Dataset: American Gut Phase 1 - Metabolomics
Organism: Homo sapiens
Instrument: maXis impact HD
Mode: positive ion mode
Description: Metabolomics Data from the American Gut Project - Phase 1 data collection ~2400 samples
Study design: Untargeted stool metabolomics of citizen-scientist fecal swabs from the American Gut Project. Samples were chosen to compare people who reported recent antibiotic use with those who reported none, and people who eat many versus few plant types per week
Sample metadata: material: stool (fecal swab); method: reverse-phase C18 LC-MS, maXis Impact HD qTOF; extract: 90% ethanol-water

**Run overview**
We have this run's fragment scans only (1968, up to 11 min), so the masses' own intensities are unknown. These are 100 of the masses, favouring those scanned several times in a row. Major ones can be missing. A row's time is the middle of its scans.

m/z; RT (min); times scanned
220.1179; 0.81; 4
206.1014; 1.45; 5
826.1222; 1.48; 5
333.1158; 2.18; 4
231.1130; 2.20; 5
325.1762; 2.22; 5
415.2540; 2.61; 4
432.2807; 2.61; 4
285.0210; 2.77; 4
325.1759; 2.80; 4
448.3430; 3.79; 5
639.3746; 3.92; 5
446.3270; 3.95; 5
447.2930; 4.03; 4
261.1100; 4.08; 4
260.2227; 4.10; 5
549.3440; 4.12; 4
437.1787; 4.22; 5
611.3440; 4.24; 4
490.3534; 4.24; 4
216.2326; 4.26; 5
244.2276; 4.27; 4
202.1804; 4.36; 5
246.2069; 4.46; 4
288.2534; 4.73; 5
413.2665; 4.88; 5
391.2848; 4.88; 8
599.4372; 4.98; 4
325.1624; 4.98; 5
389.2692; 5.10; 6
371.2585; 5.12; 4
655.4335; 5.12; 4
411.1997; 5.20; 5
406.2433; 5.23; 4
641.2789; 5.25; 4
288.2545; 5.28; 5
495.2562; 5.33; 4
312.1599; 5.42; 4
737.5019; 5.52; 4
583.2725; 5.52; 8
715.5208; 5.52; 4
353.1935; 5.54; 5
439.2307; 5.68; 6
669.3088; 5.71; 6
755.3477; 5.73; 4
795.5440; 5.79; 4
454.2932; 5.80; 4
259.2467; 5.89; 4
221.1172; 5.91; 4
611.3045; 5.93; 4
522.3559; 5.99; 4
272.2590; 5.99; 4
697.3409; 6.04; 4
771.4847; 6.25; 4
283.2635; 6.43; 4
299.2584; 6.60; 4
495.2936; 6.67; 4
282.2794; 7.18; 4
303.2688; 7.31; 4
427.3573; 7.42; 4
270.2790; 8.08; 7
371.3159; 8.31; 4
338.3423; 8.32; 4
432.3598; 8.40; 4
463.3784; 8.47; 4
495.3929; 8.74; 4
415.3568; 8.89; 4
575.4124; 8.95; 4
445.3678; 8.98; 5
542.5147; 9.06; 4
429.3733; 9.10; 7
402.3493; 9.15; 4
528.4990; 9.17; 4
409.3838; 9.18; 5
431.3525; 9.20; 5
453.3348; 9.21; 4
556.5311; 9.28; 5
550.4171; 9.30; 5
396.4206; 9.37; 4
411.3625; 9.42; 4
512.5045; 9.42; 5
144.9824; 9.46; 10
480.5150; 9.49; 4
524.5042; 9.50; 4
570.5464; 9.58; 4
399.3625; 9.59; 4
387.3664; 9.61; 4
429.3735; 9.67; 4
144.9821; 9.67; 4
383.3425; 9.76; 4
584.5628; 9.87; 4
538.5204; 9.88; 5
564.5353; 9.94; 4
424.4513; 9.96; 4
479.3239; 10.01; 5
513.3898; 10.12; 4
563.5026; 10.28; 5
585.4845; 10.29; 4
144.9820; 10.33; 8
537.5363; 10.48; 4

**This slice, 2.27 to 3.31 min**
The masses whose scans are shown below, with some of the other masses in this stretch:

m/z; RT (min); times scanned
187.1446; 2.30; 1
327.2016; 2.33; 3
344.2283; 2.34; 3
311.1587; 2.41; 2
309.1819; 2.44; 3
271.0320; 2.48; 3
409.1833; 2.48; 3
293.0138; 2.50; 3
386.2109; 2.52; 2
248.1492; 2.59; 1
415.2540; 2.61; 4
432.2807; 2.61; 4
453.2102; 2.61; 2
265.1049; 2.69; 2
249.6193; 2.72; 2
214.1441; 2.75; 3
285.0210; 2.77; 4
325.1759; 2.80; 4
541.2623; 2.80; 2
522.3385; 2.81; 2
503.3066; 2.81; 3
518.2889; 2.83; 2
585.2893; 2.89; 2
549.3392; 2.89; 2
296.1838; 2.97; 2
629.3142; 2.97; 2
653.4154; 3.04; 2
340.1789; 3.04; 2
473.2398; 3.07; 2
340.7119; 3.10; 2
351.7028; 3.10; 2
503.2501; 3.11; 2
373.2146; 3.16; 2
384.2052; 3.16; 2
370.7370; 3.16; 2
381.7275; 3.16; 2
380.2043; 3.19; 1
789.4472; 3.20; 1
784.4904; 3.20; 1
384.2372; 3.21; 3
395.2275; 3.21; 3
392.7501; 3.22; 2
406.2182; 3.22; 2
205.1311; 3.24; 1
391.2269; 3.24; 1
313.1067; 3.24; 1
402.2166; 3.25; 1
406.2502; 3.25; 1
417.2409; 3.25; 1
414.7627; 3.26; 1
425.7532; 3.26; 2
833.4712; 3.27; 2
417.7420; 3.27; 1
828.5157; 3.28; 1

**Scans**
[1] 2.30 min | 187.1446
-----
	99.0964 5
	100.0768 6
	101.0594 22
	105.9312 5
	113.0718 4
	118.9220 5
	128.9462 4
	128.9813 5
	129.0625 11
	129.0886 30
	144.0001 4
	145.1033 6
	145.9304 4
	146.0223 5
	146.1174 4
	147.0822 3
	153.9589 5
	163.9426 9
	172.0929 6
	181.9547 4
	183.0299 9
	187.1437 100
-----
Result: Ion formula probably C9H19N2O2+. A better scan would help confirm this.

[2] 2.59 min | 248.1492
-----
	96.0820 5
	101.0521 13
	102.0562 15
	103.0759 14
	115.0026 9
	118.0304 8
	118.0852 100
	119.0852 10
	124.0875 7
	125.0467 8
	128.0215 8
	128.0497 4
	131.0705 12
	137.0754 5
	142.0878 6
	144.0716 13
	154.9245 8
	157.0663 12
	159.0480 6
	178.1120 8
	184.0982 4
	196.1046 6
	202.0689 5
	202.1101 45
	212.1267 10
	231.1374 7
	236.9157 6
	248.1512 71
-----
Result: Neutral losses: 2 H2O to 212.1267. Fragments with one fitting formula: 131.0705 C6H11O3+.

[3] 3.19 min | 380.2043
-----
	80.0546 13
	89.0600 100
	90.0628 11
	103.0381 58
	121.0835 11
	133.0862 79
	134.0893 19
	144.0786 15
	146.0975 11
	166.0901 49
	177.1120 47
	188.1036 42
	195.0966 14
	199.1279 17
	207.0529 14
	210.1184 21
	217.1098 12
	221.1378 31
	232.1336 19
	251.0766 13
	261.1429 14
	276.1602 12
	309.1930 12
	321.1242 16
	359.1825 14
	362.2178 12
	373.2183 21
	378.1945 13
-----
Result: Fragments with one fitting formula: 133.0862 C6H13O3+, 89.0600 C4H9O2+.

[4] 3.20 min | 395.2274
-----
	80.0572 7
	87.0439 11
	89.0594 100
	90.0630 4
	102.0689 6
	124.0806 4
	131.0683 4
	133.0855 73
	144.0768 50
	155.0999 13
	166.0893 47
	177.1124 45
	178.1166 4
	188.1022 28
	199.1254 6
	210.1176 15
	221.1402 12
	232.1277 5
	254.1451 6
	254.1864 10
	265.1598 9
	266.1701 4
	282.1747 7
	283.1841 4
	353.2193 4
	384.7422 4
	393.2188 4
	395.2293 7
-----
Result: Ion formula probably C18H35O9+. This ion alone may not settle the call.
Peak formulas, by exact mass: 395.2293 C18H35O9+ (precursor) | 177.1124 C8H17O4+ | 133.0855 C6H13O3+ | 89.0594 C4H9O2+ | 87.0439 C4H7O2+

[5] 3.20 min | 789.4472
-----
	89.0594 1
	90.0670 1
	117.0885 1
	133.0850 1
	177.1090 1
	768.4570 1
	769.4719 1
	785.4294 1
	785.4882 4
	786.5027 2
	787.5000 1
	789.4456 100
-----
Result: Composition C34H70NaO18+; not identified further. This ion alone may not settle the call.

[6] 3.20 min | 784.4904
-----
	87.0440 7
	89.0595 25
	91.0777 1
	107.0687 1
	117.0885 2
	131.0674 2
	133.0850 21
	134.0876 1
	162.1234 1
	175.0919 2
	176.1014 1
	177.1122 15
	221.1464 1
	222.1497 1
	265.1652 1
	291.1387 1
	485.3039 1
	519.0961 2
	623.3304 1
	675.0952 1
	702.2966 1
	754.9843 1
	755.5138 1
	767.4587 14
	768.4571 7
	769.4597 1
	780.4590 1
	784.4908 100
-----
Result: Ion formula probably C34H74NO18+. A better scan would help confirm this.
Peak formulas, by exact mass: 784.4908 C34H74NO18+ (precursor) | 768.4571 C33H70NO18+ | 265.1652 C12H25O6+ | 177.1122 C8H17O4+ | 133.0850 C6H13O3+ | 89.0595 C4H9O2+ | 87.0440 C4H7O2+

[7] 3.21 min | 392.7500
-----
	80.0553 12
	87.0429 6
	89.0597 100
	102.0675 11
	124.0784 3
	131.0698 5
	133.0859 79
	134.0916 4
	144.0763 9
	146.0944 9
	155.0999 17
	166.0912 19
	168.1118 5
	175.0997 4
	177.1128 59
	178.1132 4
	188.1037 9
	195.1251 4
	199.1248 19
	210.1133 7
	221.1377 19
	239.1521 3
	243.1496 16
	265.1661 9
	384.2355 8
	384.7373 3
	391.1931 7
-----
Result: Fragments with one fitting formula: 144.0763 C5H10N3O2+, 133.0859 C6H13O3+, 89.0597 C4H9O2+.

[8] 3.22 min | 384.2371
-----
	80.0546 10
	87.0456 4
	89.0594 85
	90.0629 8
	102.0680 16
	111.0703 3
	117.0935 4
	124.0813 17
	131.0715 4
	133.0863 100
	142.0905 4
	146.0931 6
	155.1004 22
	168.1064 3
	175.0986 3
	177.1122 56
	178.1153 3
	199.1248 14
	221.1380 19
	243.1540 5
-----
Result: Ion formula probably C20H34NO6+. This ion alone may not settle the call.
Peak formulas, by exact mass: 221.1380 C10H21O5+ | 177.1122 C8H17O4+ | 133.0863 C6H13O3+ | 89.0594 C4H9O2+

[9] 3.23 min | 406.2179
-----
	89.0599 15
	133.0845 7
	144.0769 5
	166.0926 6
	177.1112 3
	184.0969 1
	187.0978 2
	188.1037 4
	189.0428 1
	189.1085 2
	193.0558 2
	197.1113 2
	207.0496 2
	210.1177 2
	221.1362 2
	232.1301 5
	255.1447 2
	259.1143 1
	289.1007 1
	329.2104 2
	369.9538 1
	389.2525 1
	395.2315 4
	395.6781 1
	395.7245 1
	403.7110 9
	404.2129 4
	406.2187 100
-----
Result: Reads as magnesium adduct ion (MgC16H35N4O4Cl+).

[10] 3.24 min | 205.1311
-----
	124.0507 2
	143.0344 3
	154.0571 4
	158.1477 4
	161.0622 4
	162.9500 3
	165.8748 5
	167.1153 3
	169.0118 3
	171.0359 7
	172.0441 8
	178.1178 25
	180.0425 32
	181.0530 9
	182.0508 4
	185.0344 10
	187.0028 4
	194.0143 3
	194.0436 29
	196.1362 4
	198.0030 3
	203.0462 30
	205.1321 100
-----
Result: Composition C10H18N2NaO+; not identified further. A better scan would help confirm this. Some main peaks are unassigned, so the spectrum may be mixed.

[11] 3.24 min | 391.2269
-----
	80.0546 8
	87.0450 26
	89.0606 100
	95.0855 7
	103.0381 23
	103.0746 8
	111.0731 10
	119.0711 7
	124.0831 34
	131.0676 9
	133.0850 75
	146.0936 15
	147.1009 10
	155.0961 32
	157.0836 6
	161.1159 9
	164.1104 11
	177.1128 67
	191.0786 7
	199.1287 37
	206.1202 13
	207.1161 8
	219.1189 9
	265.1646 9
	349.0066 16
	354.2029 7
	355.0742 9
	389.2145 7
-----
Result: Reads as magnesium adduct ion (MgC14H36N2O7Na+).

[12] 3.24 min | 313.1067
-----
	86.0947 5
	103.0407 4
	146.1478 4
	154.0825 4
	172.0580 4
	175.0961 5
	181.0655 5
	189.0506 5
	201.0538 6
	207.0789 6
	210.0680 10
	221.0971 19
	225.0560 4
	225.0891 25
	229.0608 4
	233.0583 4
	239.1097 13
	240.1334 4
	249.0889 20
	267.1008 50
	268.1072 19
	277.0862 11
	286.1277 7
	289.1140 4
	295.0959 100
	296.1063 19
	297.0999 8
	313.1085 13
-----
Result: Ion C18H17O5+, likely [M+H]+ of C18H16O5; structure open. A better scan would help confirm this.
Peak formulas, by exact mass: 313.1085 C18H17O5+ (precursor) | 295.0959 C18H15O4+ | 277.0862 C18H13O3+ | 267.1008 C17H15O3+ | 221.0971 C16H13O+ | 201.0538 C12H9O3+ | 181.0655 C13H9O+

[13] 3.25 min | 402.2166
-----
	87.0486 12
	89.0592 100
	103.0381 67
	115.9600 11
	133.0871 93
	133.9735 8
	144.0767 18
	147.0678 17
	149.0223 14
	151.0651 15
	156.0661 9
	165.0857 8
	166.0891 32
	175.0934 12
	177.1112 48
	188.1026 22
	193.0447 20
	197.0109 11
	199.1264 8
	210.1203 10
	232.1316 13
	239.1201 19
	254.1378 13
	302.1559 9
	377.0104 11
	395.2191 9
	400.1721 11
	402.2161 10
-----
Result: Reads as magnesium adduct ion (MgC12H34N4O9+).

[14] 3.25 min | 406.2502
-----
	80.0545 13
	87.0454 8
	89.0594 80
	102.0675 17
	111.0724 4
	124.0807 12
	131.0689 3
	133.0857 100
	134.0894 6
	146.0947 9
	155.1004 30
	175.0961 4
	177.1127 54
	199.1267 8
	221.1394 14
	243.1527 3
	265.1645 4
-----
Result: Fragments with one fitting formula: 133.0857 C6H13O3+, 89.0594 C4H9O2+.

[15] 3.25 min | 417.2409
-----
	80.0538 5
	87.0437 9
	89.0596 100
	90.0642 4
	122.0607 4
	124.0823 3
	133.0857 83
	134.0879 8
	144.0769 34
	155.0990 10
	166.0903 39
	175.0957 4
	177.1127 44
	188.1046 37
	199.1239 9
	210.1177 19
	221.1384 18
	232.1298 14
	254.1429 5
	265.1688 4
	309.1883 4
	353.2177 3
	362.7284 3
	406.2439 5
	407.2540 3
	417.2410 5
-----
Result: Fragments with one fitting formula: 144.0769 C5H10N3O2+, 133.0857 C6H13O3+, 89.0596 C4H9O2+, 87.0437 C4H7O2+.

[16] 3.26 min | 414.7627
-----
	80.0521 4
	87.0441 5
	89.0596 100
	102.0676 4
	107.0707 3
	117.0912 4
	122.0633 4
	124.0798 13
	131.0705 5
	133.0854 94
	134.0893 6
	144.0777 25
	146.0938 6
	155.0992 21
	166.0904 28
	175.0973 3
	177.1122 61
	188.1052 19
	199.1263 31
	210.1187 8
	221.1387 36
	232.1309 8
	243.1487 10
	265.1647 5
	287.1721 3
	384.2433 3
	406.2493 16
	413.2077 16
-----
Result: Fragments with one fitting formula: 131.0705 C6H11O3+, 89.0596 C4H9O2+, 87.0441 C4H7O2+.

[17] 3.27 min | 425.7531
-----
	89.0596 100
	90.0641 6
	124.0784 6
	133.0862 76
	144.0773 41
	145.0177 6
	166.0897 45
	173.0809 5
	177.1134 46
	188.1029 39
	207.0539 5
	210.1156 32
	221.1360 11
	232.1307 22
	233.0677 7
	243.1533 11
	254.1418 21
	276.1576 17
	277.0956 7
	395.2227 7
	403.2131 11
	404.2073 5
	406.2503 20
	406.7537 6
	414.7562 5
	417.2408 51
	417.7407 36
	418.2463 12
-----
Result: Fragments with one fitting formula: 133.0862 C6H13O3+, 89.0596 C4H9O2+.

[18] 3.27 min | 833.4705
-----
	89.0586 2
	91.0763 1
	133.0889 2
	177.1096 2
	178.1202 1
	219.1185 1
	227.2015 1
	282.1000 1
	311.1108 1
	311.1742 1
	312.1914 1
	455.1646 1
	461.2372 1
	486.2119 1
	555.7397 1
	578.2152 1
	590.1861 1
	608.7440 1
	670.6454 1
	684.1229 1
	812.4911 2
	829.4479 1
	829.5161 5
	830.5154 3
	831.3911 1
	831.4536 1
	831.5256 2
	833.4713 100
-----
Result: Ion formula probably C36H74NaO19+. This ion alone may not settle the call.

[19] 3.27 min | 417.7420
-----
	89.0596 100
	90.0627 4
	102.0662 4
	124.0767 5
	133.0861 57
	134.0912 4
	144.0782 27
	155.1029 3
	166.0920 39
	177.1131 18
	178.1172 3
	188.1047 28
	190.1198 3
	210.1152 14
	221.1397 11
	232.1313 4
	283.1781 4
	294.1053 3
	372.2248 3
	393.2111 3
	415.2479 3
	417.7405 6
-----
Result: Fragments with one fitting formula: 133.0861 C6H13O3+, 89.0596 C4H9O2+.

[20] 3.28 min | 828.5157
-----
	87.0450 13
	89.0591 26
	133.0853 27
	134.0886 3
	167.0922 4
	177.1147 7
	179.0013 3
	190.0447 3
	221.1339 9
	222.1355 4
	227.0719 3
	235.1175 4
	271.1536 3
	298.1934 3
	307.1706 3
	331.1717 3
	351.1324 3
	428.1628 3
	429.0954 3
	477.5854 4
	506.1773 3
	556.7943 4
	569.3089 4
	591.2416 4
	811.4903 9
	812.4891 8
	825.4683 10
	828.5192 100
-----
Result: Ion formula probably C36H78NO19+. A better scan would help confirm this.
Peak formulas, by exact mass: 828.5192 C36H78NO19+ (precursor) | 811.4903 C36H75O19+ | 351.1324 C17H21NO7+• | 298.1934 C20H26O2+• | 271.1536 C14H23O5+ | 235.1175 C10H19O6+ | 177.1147 C11H15NO+• | 167.0922 C6H15O5+ | 133.0853 C6H13O3+ | 89.0591 C4H9O2+ | 87.0450 C4H7O2+

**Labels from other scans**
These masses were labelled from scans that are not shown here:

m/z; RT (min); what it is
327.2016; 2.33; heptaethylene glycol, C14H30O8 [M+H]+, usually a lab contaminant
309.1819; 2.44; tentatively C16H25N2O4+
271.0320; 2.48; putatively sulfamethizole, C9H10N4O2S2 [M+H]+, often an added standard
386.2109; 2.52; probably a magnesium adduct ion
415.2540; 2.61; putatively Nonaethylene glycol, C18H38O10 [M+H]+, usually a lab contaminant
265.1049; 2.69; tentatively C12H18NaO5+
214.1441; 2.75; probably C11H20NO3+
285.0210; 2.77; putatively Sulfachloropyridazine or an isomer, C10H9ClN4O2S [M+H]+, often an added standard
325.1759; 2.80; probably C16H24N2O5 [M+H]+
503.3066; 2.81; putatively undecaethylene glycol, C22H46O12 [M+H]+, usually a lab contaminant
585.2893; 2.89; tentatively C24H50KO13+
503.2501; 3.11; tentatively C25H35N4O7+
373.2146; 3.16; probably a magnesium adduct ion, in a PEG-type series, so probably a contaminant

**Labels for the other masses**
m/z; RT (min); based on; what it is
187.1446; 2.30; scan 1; tentatively C9H19N2O2+
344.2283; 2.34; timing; probably [M+NH4]+ of the molecule that gives 327.2016 (heptaethylene glycol), usually a lab contaminant
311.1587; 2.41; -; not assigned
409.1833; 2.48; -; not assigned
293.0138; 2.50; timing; probably [M+Na]+ of the molecule that gives 271.0320 (putatively sulfamethizole), often an added standard
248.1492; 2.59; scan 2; not assigned
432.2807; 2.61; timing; probably [M+NH4]+ of the molecule that gives 415.2540 (putatively Nonaethylene glycol), usually a lab contaminant
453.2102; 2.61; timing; probably [M+K]+ of the molecule that gives 415.2540 (putatively Nonaethylene glycol), usually a lab contaminant
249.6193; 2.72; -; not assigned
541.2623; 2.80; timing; probably [M+K]+ of the molecule that gives 503.3066 (putatively undecaethylene glycol), usually a lab contaminant
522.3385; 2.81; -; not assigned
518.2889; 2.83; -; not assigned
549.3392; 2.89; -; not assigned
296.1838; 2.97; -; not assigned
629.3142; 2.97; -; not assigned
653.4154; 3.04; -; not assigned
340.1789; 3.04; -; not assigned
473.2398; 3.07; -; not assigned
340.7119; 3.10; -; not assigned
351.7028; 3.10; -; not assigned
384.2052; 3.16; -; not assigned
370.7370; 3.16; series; probably an ethoxylated polymer, one of a series 44.026 Da apart in neutral mass
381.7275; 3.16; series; probably an ethoxylated polymer, one of a series 44.026 Da apart in neutral mass
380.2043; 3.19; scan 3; not assigned
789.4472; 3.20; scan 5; probably C34H70NaO18+
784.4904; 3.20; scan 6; tentatively C34H74NO18+
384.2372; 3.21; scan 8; tentatively C20H34NO6+
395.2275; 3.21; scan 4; tentatively C18H35O9+, in a PEG-type series, so probably a contaminant
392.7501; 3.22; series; probably an ethoxylated polymer, one of a series 44.026 Da apart in neutral mass
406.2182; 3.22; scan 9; probably a magnesium adduct ion
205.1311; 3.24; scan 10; probably C10H18N2NaO+ (the spectrum may be mixed)
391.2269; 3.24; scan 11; probably a magnesium adduct ion
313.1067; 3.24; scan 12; probably C18H16O5 [M+H]+
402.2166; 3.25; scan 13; probably a magnesium adduct ion
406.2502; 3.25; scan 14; not assigned
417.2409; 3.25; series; probably an ethoxylated polymer, one of a series 44.026 Da apart in neutral mass
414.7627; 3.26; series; probably an ethoxylated polymer, one of a series 44.026 Da apart in neutral mass
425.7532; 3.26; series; probably an ethoxylated polymer, one of a series 44.026 Da apart in neutral mass
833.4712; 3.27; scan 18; tentatively C36H74NaO19+
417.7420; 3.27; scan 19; not assigned
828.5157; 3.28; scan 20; tentatively C36H78NO19+

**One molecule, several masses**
- At 2.33 min, 2 masses probably come from one molecule, heptaethylene glycol (C14H30O8), usually a lab contaminant: 327.2016 [M+H]+ and 344.2283 [M+NH4]+.
- At 2.48 min, 2 masses probably come from one molecule, putatively sulfamethizole (C9H10N4O2S2), often an added standard: 271.0320 [M+H]+ and 293.0138 [M+Na]+.
- At 2.61 min, 3 masses probably come from one molecule, putatively Nonaethylene glycol (C18H38O10), usually a lab contaminant: 415.2540 [M+H]+, 432.2807 [M+NH4]+ and 453.2102 [M+K]+.
- At 2.81 min, 2 masses probably come from one molecule, putatively undecaethylene glycol (C22H46O12), usually a lab contaminant: 503.3066 [M+H]+ and 541.2623 [M+K]+.